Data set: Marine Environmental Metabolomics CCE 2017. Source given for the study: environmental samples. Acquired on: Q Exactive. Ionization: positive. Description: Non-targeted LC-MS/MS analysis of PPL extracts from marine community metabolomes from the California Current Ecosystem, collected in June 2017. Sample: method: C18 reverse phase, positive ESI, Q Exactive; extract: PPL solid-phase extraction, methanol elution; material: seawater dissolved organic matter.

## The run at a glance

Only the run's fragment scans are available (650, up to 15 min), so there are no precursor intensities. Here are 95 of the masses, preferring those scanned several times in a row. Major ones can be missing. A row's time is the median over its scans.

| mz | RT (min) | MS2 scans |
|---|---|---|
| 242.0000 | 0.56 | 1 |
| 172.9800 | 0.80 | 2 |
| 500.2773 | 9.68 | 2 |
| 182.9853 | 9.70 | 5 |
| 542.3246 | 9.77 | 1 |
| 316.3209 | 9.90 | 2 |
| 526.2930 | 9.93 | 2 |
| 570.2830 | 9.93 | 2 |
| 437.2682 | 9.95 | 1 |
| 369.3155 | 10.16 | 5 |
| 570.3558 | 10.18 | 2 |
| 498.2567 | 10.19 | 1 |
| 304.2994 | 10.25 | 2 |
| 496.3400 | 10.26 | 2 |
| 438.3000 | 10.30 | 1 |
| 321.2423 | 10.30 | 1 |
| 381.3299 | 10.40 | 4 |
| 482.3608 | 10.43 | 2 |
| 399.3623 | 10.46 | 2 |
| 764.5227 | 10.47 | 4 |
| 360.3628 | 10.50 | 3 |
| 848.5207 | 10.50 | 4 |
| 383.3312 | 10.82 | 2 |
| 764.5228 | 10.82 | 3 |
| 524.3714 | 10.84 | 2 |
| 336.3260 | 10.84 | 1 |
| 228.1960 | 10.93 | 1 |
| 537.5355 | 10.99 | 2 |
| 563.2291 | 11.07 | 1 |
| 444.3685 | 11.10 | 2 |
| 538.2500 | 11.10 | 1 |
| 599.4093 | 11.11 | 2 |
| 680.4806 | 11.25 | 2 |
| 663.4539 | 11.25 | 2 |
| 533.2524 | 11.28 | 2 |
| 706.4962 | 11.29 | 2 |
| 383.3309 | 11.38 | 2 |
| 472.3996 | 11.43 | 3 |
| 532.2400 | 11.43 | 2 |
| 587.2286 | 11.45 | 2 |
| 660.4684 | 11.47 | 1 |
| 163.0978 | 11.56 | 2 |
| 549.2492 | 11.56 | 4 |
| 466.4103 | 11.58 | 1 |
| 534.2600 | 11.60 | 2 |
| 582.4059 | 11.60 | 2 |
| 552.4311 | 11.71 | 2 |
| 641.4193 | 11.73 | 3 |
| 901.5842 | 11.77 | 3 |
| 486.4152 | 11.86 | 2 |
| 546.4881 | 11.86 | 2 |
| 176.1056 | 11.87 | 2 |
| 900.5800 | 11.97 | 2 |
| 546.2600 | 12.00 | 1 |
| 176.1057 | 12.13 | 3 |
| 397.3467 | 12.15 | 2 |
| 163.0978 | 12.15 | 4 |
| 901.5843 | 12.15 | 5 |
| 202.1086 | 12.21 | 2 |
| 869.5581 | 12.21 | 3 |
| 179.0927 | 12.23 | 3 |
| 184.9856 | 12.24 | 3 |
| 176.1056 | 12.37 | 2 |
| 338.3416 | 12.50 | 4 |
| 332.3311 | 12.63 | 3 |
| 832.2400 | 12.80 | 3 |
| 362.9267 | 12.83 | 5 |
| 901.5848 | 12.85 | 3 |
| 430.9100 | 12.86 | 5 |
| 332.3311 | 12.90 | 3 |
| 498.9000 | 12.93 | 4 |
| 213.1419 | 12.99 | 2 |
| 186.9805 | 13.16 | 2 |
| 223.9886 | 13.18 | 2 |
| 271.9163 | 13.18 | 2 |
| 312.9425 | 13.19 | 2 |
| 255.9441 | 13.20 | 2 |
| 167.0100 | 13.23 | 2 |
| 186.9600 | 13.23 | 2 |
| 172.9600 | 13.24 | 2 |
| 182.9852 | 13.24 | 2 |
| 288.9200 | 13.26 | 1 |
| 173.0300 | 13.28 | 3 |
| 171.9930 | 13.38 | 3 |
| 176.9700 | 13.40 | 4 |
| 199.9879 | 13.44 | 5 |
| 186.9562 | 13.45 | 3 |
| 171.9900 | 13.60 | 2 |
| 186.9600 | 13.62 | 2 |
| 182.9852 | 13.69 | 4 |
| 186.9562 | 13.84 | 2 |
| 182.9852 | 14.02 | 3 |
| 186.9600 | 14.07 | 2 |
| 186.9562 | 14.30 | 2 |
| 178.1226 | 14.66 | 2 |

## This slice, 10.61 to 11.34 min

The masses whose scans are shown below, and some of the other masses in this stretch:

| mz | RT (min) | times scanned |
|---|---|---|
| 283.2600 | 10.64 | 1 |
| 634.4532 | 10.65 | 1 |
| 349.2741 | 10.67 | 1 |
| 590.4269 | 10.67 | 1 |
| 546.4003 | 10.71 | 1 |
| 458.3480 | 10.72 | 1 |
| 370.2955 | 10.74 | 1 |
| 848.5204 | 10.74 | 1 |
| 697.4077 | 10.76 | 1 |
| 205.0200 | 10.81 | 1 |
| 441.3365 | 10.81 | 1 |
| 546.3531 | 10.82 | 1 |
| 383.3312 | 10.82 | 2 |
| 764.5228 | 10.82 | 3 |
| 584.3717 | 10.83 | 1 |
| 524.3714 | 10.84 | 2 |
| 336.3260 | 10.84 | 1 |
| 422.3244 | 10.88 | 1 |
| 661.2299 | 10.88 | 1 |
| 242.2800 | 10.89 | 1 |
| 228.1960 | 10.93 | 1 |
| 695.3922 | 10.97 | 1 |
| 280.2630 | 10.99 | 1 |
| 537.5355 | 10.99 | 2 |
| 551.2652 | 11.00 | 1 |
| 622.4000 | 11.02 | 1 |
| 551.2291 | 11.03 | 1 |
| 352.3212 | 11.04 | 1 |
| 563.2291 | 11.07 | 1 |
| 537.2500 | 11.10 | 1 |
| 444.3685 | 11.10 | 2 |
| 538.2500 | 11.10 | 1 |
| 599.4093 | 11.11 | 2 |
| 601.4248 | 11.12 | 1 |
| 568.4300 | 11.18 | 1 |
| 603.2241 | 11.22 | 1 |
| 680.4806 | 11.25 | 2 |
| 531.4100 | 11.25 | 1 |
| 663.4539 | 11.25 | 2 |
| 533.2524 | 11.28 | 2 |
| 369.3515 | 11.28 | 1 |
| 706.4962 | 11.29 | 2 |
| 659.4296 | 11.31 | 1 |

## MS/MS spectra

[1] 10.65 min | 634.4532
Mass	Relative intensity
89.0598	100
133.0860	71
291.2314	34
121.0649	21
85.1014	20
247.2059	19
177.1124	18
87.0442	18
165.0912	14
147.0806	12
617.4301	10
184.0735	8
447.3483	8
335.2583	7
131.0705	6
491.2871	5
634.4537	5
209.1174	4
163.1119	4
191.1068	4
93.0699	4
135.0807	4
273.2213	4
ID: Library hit: Nonoxynol-9; C33H60O10; [M+NH4]+; CCCCCCCCCc1ccc(OCCOCCOCCOCCOCCOCCOCCOCCOCCO)cc1.
Peak assignments: 85.1014 = C6H13+ (piece *CCCCCC); 87.0442 = C4H7O2+; 89.0598 = C4H9O2+ (piece *CCOCCO); 93.0699 = C7H9+; 121.0649 = C8H9O+; 131.0705 = C6H11O3+; 133.0860 = C6H13O3+ (piece *CCOCCOCCO); 135.0807 = C9H11O+; 147.0806 = C10H11O+; 163.1119 = C11H15O+; 165.0912 = C10H13O2+; 177.1124 = C8H17O4+ (piece *CCOCCOCCOCCO); 191.1068 = C12H15O2+; 209.1174 = C12H17O3+; 247.2059 = C17H27O+ (piece *CCOc1ccc(CCCCCCCCC)cc1); 273.2213 = C19H29O+; 291.2314 = C19H31O2+ (piece *CCOCCOc1ccc(CCCCCCCCC)cc1); 335.2583 = C21H35O3+ (piece *CCOCCOCCOc1ccc(CCCCCCCCC)cc1); 491.2871 = C24H43O10+ (piece *c1ccc(OCCOCCOCCOCCOCCOCCOCCOCCOCCO)cc1); 634.4537 = C33H64NO10+ (precursor)

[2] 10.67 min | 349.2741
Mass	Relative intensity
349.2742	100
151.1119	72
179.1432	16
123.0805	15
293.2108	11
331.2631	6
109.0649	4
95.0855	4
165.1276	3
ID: Likely formula C22H36O3 ([M+H]+, ion C22H37O3+).
Candidates for C22H36O3 [M+H]+, with the chance of each: 0.22 CCCC=Cc1oc(CCCCCCCCCCC(=O)O)c(C)c1C; 0.08 CCCc1oc(C=CCCCCCCCCCCC(=O)O)c(C)c1C (in silico); 0.06 13-(5-pentylfuran-2-yl)tridec-8-enoic acid, CCCCCc1ccc(CCCCC=CCCCCCCC(=O)O)o1; 0.03 20-(oxiren-2-yl)icosa-17,19-dienoic acid, O=C(O)CCCCCCCCCCCCCCCC=CC=CC1=CO1; 0.61 not listed
Peak assignments: 95.0855 = C7H11+; 109.0649 = C7H9O+; 123.0805 = C8H11O+; 151.1119 = C10H15O+; 165.1276 = C11H17O+; 179.1432 = C12H19O+; 293.2108 = C18H29O3+ loss of C4H8; 331.2631 = C22H35O2+ loss of H2O; 349.2742 = C22H37O3+ (precursor)

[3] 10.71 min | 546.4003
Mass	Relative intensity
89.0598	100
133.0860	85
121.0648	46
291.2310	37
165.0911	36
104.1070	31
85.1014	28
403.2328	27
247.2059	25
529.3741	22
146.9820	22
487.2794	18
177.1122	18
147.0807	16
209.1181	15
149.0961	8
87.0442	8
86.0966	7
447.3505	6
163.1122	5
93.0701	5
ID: Composition C29H56NO8+; not identified further.
Peak assignments: 85.1014 = C6H13+; 87.0442 = C4H7O2+; 93.0701 = C7H9+; 121.0648 = C8H9O+; 147.0807 = C10H11O+; 149.0961 = C10H13O+; 163.1122 = C11H15O+; 165.0911 = C10H13O2+; 209.1181 = C12H17O3+; 247.2059 = C17H27O+; 403.2328 = C20H35O8+; 529.3741 = C29H53O8+ loss of NH3

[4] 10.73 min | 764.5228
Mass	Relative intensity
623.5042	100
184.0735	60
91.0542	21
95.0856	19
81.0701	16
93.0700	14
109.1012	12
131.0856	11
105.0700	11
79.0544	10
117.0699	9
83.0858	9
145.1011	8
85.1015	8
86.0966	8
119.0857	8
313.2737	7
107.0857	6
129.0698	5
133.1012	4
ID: Composition C43H75NO8P+; not identified further.
Peak assignments: 79.0544 = C6H7+; 81.0701 = C6H9+; 83.0858 = C6H11+; 85.1015 = C6H13+; 86.0966 = C5H12N+; 91.0542 = C7H7+; 93.0700 = C7H9+; 95.0856 = C7H11+; 105.0700 = C8H9+; 107.0857 = C8H11+; 109.1012 = C8H13+; 117.0699 = C9H9+; 119.0857 = C9H11+; 129.0698 = C10H9+; 131.0856 = C10H11+; 133.1012 = C10H13+; 145.1011 = C11H13+; 184.0735 = C5H15NO4P+; 313.2737 = C19H37O3+; 623.5042 = C41H67O4+

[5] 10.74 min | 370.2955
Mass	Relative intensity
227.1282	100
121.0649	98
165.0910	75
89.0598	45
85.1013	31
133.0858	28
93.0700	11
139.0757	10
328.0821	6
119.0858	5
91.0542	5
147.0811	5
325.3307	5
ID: Likely formula C21H36O4 ([M+NH4]+, ion C21H40NO4+).
Candidates for C21H36O4 [M+NH4]+, with the chance of each: 0.29 CCCCCCC(C)(C)c1ccc(OCCOCCOCCO)cc1; 0.71 not listed
Peak assignments: 85.1013 = C6H13+; 91.0542 = C7H7+; 93.0700 = C7H9+; 119.0858 = C9H11+; 121.0649 = C8H9O+; 139.0757 = C8H11O2+; 147.0811 = C10H11O+; 165.0910 = C10H13O2+; 227.1282 = C12H19O4+

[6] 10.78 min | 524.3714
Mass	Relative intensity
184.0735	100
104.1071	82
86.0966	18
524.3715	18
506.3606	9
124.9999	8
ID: Fragments are those of a lysophosphatidylcholine. Mass fits LPC 18:0, C26H54NO7P, as [M+H]+. The spectrum gives chain length, not branching or attachment site.
Peak assignments: 86.0966 = C5H12N+; 104.1071 = C5H14NO+; 124.9999 = C2H6O4P+; 184.0735 = C5H15NO4P+; 506.3606 = C26H53NO6P+ loss of H2O; 524.3715 = C26H55NO7P+ (precursor)

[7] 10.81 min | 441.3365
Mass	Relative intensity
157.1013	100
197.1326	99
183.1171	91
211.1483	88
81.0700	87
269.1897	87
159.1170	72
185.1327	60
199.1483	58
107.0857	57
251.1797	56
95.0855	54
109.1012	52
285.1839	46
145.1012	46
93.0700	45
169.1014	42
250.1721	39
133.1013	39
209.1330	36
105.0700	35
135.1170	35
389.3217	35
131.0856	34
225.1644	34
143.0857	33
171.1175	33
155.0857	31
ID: Composition C29H45O3+; not identified further.
Peak assignments: 81.0700 = C6H9+; 93.0700 = C7H9+; 95.0855 = C7H11+; 105.0700 = C8H9+; 107.0857 = C8H11+; 109.1012 = C8H13+; 131.0856 = C10H11+; 133.1013 = C10H13+; 135.1170 = C10H15+; 143.0857 = C11H11+; 145.1012 = C11H13+; 155.0857 = C12H11+; 157.1013 = C12H13+; 159.1170 = C12H15+; 169.1014 = C13H13+; 171.1175 = C13H15+; 183.1171 = C14H15+; 185.1327 = C14H17+; 197.1326 = C15H17+; 199.1483 = C15H19+; 209.1330 = C16H17+; 211.1483 = C16H19+; 225.1644 = C17H21+; 250.1721 = C19H22+•; 251.1797 = C19H23+; 269.1897 = C19H25O+

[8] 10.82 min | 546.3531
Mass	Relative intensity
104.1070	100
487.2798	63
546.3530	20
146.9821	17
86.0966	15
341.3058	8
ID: Elutes with scan 6, and the two masses fit one molecule, C26H54NO7P, as [M+H]+ there and [M+Na]+ here. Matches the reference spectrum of LPC 18:0: C26H54NO7P, ion [M+Na]+.
Peak assignments: 86.0966 = C5H12N+; 104.1070 = C5H14NO+; 146.9821 = C2H5NaO4P+; 341.3058 = C21H41O3+; 487.2798 = C23H45NaO7P+ loss of C3H9N; 546.3530 = C26H54NNaO7P+ (precursor)

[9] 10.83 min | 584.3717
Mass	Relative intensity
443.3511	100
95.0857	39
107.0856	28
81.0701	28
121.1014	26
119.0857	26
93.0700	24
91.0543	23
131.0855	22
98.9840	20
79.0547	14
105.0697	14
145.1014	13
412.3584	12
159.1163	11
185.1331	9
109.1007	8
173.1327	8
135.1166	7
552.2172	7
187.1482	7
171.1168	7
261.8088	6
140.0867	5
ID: [M+H]+ of LPE 26:5, C31H54NO7P.
Peak assignments: 79.0547 = C6H7+; 81.0701 = C6H9+; 91.0543 = C7H7+; 93.0700 = C7H9+; 95.0857 = C7H11+; 98.9840 = H4O4P+; 105.0697 = C8H9+; 107.0856 = C8H11+; 109.1007 = C8H13+; 119.0857 = C9H11+; 121.1014 = C9H13+; 131.0855 = C10H11+; 135.1166 = C10H15+; 145.1014 = C11H13+; 159.1163 = C12H15+; 171.1168 = C13H15+; 173.1327 = C13H17+; 185.1331 = C14H17+; 187.1482 = C14H19+; 412.3584 = C28H46NO+; 443.3511 = C29H47O3+

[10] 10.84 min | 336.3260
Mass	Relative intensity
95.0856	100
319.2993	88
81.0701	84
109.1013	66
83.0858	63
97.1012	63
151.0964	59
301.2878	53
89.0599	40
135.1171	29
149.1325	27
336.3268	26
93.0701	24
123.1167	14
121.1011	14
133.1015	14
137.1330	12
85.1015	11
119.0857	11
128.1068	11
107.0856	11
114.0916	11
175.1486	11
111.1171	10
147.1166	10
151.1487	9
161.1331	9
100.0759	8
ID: Likely formula C22H41NO ([M+H]+, ion C22H42NO+).
Peak assignments: 81.0701 = C6H9+; 83.0858 = C6H11+; 85.1015 = C6H13+; 93.0701 = C7H9+; 95.0856 = C7H11+; 97.1012 = C7H13+; 100.0759 = C5H10NO+; 107.0856 = C8H11+; 109.1013 = C8H13+; 111.1171 = C8H15+; 114.0916 = C6H12NO+; 119.0857 = C9H11+; 121.1011 = C9H13+; 123.1167 = C9H15+; 128.1068 = C7H14NO+; 133.1015 = C10H13+; 135.1171 = C10H15+; 137.1330 = C10H17+; 147.1166 = C11H15+; 149.1325 = C11H17+; 151.1487 = C11H19+; 161.1331 = C12H17+; 175.1486 = C13H19+; 319.2993 = C22H39O+ loss of NH3; 336.3268 = C22H42NO+ (precursor)

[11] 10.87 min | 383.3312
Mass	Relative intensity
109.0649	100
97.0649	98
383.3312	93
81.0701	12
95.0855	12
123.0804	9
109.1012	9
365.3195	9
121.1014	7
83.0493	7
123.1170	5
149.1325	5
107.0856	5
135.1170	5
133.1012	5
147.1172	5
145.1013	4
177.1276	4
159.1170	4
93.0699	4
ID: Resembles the [M+H]+ spectrum of Brassicasterol (CC(C)C(C)C=CC(C)C1CCC2C3CC=C4CC(O)CCC4(C)C3CCC12C, m/z 399.3621); the precursor differs by -CH4. Formula C27H42O, [M+H]+. Treat the relationship as a lead only.
Peak assignments: 81.0701 = C6H9+; 83.0493 = C5H7O+; 95.0855 = C7H11+; 97.0649 = C6H9O+; 107.0856 = C8H11+; 109.0649 = C7H9O+; 121.1014 = C9H13+; 123.0804 = C8H11O+; 123.1170 = C9H15+; 133.1012 = C10H13+; 135.1170 = C10H15+; 145.1013 = C11H13+; 147.1172 = C11H15+; 149.1325 = C11H17+; 159.1170 = C12H15+; 177.1276 = C12H17O+; 365.3195 = C27H41+ loss of H2O; 383.3312 = C27H43O+ (precursor)

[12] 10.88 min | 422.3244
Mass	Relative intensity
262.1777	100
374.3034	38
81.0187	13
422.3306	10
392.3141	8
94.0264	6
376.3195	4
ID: Composition C23H45NNaO4+; not identified further. Another ion of the same compound would help confirm this.
Peak assignments: 94.0264 = C3H5NNaO+; 262.1777 = C14H25NNaO2+; 374.3034 = C22H41NNaO2+ loss of CH4O2; 376.3195 = C22H43NNaO2+ loss of CH2O2; 392.3141 = C22H43NNaO3+ loss of CH2O

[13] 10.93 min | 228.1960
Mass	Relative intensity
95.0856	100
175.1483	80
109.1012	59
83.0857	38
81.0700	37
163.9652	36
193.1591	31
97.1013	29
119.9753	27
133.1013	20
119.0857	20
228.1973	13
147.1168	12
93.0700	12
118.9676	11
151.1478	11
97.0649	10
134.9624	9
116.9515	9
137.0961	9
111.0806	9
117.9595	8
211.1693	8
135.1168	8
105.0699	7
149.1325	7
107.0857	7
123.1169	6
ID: Composition C13H26NO2+; not identified further.
Peak assignments: 81.0700 = C6H9+; 83.0857 = C6H11+; 93.0700 = C7H9+; 95.0856 = C7H11+; 97.0649 = C6H9O+; 97.1013 = C7H13+; 105.0699 = C8H9+; 107.0857 = C8H11+; 109.1012 = C8H13+; 111.0806 = C7H11O+; 119.0857 = C9H11+; 123.1169 = C9H15+; 133.1013 = C10H13+; 135.1168 = C10H15+; 147.1168 = C11H15+; 149.1325 = C11H17+; 151.1478 = C11H19+ loss of C2H7NO2; 175.1483 = C13H19+ loss of 2 H2O + NH3; 193.1591 = C13H21O+ loss of H2O + NH3; 211.1693 = C13H23O2+ loss of NH3; 228.1973 = C13H26NO2+ (precursor)

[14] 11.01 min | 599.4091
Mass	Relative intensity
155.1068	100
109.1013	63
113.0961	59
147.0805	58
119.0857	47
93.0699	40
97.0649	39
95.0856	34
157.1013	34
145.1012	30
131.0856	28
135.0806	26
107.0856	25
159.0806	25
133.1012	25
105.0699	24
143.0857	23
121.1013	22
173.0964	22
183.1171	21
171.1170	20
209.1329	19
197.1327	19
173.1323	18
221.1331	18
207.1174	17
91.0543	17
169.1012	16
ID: Composition C40H55O4+; not identified further.
Peak assignments: 91.0543 = C7H7+; 93.0699 = C7H9+; 95.0856 = C7H11+; 97.0649 = C6H9O+; 105.0699 = C8H9+; 107.0856 = C8H11+; 109.1013 = C8H13+; 113.0961 = C7H13O+; 119.0857 = C9H11+; 121.1013 = C9H13+; 131.0856 = C10H11+; 133.1012 = C10H13+; 135.0806 = C9H11O+; 143.0857 = C11H11+; 145.1012 = C11H13+; 147.0805 = C10H11O+; 155.1068 = C9H15O2+; 157.1013 = C12H13+; 159.0806 = C11H11O+; 169.1012 = C13H13+; 171.1170 = C13H15+; 173.0964 = C12H13O+; 173.1323 = C13H17+; 183.1171 = C14H15+; 197.1327 = C15H17+; 207.1174 = C16H15+; 209.1329 = C16H17+; 221.1331 = C17H17+

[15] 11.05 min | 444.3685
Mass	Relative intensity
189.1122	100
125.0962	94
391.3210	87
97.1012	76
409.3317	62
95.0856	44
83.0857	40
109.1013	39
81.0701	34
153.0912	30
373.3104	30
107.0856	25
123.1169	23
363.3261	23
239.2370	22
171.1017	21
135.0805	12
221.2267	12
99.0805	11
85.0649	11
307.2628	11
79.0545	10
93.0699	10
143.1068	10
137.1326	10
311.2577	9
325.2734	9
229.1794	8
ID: Composition C25H50NO5+; not identified further.
Peak assignments: 79.0545 = C6H7+; 81.0701 = C6H9+; 83.0857 = C6H11+; 85.0649 = C5H9O+; 93.0699 = C7H9+; 95.0856 = C7H11+; 97.1012 = C7H13+; 99.0805 = C6H11O+; 107.0856 = C8H11+; 109.1013 = C8H13+; 123.1169 = C9H15+; 125.0962 = C8H13O+; 135.0805 = C9H11O+; 137.1326 = C10H17+; 143.1068 = C8H15O2+; 153.0912 = C9H13O2+; 171.1017 = C9H15O3+; 189.1122 = C9H17O4+; 221.2267 = C16H29+; 229.1794 = C13H25O3+; 239.2370 = C16H31O+; 311.2577 = C19H35O3+; 325.2734 = C20H37O3+; 363.3261 = C24H43O2+; 373.3104 = C25H41O2+; 391.3210 = C25H43O3+ loss of 2 H2O + NH3; 409.3317 = C25H45O4+ loss of H2O + NH3

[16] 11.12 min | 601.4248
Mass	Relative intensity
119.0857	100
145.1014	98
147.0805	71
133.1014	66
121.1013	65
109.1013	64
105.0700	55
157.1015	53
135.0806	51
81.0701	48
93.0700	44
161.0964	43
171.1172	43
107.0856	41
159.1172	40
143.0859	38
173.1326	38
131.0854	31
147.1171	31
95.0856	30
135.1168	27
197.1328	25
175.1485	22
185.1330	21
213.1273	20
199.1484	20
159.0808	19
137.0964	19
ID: Composition C40H57O4+; not identified further.
Peak assignments: 81.0701 = C6H9+; 93.0700 = C7H9+; 95.0856 = C7H11+; 105.0700 = C8H9+; 107.0856 = C8H11+; 109.1013 = C8H13+; 119.0857 = C9H11+; 121.1013 = C9H13+; 131.0854 = C10H11+; 133.1014 = C10H13+; 135.0806 = C9H11O+; 135.1168 = C10H15+; 137.0964 = C9H13O+; 143.0859 = C11H11+; 145.1014 = C11H13+; 147.0805 = C10H11O+; 147.1171 = C11H15+; 157.1015 = C12H13+; 159.0808 = C11H11O+; 159.1172 = C12H15+; 161.0964 = C11H13O+; 171.1172 = C13H15+; 173.1326 = C13H17+; 175.1485 = C13H19+; 185.1330 = C14H17+; 197.1328 = C15H17+; 199.1484 = C15H19+; 213.1273 = C15H17O+

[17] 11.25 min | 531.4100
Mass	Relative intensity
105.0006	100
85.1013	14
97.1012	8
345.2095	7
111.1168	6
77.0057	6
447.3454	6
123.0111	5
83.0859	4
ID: Likely formula C30H58O5S ([M+H]+, ion C30H59O5S+).
Candidates for C30H58O5S [M+H]+, with the chance of each: 0.44 Didodecyl 3,3'-sulphinylbispropionate, CCCCCCCCCCCCOC(=O)CC[S+]([O-])CCC(=O)OCCCCCCCCCCCC; 0.04 CCCCCCCCCCCCOC(=O)CCSCCC(=O)OCCCCCCC(O)CCCCC; 0.03 CCCCCCCCCCCCOC(=O)CCSCC(O)C(=O)OCCCCCCCCCCCC; 0.03 CCCCCCCCCCCCOC(=O)CCSCCC(=O)OCCCCCCCCCCCCO (in silico); 0.46 not listed
Peak assignments: 77.0057 = C2H5OS+; 83.0859 = C6H11+; 85.1013 = C6H13+; 97.1012 = C7H13+; 105.0006 = C3H5O2S+; 111.1168 = C8H15+; 123.0111 = C3H7O3S+; 345.2095 = C18H33O4S+

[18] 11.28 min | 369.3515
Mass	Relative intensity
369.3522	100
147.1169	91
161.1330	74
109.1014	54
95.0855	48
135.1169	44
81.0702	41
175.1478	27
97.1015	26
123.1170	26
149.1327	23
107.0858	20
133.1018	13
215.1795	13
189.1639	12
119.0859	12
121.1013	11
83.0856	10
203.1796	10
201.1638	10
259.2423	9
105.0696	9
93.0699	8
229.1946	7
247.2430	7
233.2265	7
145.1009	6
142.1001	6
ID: Composition C27H45+; not identified further. Class: Steroids and steroid derivatives.
Peak assignments: 81.0702 = C6H9+; 83.0856 = C6H11+; 93.0699 = C7H9+; 95.0855 = C7H11+; 97.1015 = C7H13+; 105.0696 = C8H9+; 107.0858 = C8H11+; 109.1014 = C8H13+; 119.0859 = C9H11+; 121.1013 = C9H13+; 123.1170 = C9H15+; 133.1018 = C10H13+; 135.1169 = C10H15+; 145.1009 = C11H13+; 147.1169 = C11H15+; 149.1327 = C11H17+; 161.1330 = C12H17+; 175.1478 = C13H19+; 189.1639 = C14H21+; 201.1638 = C15H21+; 203.1796 = C15H23+; 215.1795 = C16H23+; 229.1946 = C17H25+; 233.2265 = C17H29+; 247.2430 = C18H31+; 259.2423 = C19H31+; 369.3522 = C27H45+ (precursor)

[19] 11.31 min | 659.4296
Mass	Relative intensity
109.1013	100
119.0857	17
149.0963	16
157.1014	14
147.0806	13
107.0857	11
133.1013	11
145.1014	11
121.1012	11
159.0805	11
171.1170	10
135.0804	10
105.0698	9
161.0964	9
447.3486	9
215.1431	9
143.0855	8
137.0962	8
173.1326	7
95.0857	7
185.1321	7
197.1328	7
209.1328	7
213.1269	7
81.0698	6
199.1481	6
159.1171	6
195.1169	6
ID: Neutral formula C42H58O6 ([M+H]+); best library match Fucoxanthin, SMILES CC(=O)OC1CC(C)(C)C(=C=CC(C)=CC=CC(C)=CC=CC=C(C)C=CC=C(C)C(=O)CC23OC2(C)CC(O)CC3(C)C)C(C)(O)C1.
Peak assignments: 81.0698 = C6H9+; 95.0857 = C7H11+; 105.0698 = C8H9+; 107.0857 = C8H11+; 109.1013 = C8H13+; 119.0857 = C9H11+; 121.1012 = C9H13+; 133.1013 = C10H13+; 135.0804 = C9H11O+; 137.0962 = C9H13O+; 143.0855 = C11H11+; 145.1014 = C11H13+; 147.0806 = C10H11O+; 149.0963 = C10H13O+; 157.1014 = C12H13+; 159.0805 = C11H11O+; 159.1171 = C12H15+; 161.0964 = C11H13O+; 171.1170 = C13H15+; 173.1326 = C13H17+; 185.1321 = C14H17+; 195.1169 = C15H15+; 197.1328 = C15H17+; 199.1481 = C15H19+; 209.1328 = C16H17+; 213.1269 = C15H17O+; 215.1431 = C15H19O+

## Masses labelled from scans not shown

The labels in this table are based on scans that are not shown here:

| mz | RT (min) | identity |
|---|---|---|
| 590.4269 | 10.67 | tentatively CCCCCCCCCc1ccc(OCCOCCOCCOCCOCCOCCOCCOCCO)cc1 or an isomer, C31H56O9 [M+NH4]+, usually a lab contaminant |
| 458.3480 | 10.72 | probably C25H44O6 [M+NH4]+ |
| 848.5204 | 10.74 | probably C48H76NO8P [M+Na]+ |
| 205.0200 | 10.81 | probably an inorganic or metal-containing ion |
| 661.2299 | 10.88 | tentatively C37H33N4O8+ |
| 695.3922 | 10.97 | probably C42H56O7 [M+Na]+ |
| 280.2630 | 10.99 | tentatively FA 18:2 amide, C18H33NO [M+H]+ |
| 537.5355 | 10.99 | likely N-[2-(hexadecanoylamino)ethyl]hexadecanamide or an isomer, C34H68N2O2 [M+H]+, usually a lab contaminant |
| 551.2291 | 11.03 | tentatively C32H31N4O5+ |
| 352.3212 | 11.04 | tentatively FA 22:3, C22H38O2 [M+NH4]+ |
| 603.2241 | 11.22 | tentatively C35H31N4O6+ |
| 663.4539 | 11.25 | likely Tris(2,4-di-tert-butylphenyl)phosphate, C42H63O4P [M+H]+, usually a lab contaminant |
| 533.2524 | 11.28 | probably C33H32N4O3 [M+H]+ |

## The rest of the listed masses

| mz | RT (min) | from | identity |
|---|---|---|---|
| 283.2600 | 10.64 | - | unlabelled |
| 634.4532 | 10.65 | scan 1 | putatively Nonoxynol-9, C33H60O10 [M+NH4]+, usually a lab contaminant |
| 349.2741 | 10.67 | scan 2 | probably C22H36O3 [M+H]+ |
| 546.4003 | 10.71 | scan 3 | C29H56NO8+, in a PEG-type series, so probably a contaminant |
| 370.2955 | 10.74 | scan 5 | probably C21H36O4 [M+NH4]+ |
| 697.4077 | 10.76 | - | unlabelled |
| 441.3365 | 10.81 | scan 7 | C29H45O3+ |
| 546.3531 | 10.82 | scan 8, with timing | probably [M+Na]+ of the molecule that gives 524.3714 (LPC 18:0) |
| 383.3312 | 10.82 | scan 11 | probably C27H42O [M+H]+ |
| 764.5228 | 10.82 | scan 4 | C43H75NO8P+ |
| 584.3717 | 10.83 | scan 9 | LPE 26:5, C31H54NO7P [M+H]+ |
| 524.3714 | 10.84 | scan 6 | LPC 18:0, C26H54NO7P [M+H]+ |
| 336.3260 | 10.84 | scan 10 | probably C22H41NO [M+H]+ |
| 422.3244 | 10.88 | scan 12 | probably C23H45NNaO4+ |
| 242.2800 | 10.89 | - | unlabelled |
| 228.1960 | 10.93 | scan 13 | C13H26NO2+ |
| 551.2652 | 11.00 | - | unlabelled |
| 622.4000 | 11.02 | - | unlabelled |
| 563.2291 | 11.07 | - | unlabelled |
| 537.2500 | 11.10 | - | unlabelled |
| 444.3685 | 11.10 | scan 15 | C25H50NO5+ |
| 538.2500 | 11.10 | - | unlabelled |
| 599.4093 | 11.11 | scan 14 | C40H55O4+ |
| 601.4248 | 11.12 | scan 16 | C40H57O4+ |
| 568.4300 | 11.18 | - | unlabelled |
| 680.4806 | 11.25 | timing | probably [M+NH4]+ of the molecule that gives 663.4539 (likely Tris(2,4-di-tert-butylphenyl)phosphate), usually a lab contaminant |
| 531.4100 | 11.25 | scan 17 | probably C30H58O5S [M+H]+ |
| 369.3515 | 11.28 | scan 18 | C27H45+ |
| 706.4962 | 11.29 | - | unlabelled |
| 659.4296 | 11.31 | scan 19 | putatively Fucoxanthin, C42H58O6 [M+H]+ |

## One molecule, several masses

- At 10.84 min, 2 masses probably come from one molecule, LPC 18:0 (C26H54NO7P): 524.3714 [M+H]+ and 546.3531 [M+Na]+.
- At 11.25 min, 2 masses probably come from one molecule, likely Tris(2,4-di-tert-butylphenyl)phosphate (C42H63O4P), usually a lab contaminant: 663.4539 [M+H]+ and 680.4806 [M+NH4]+.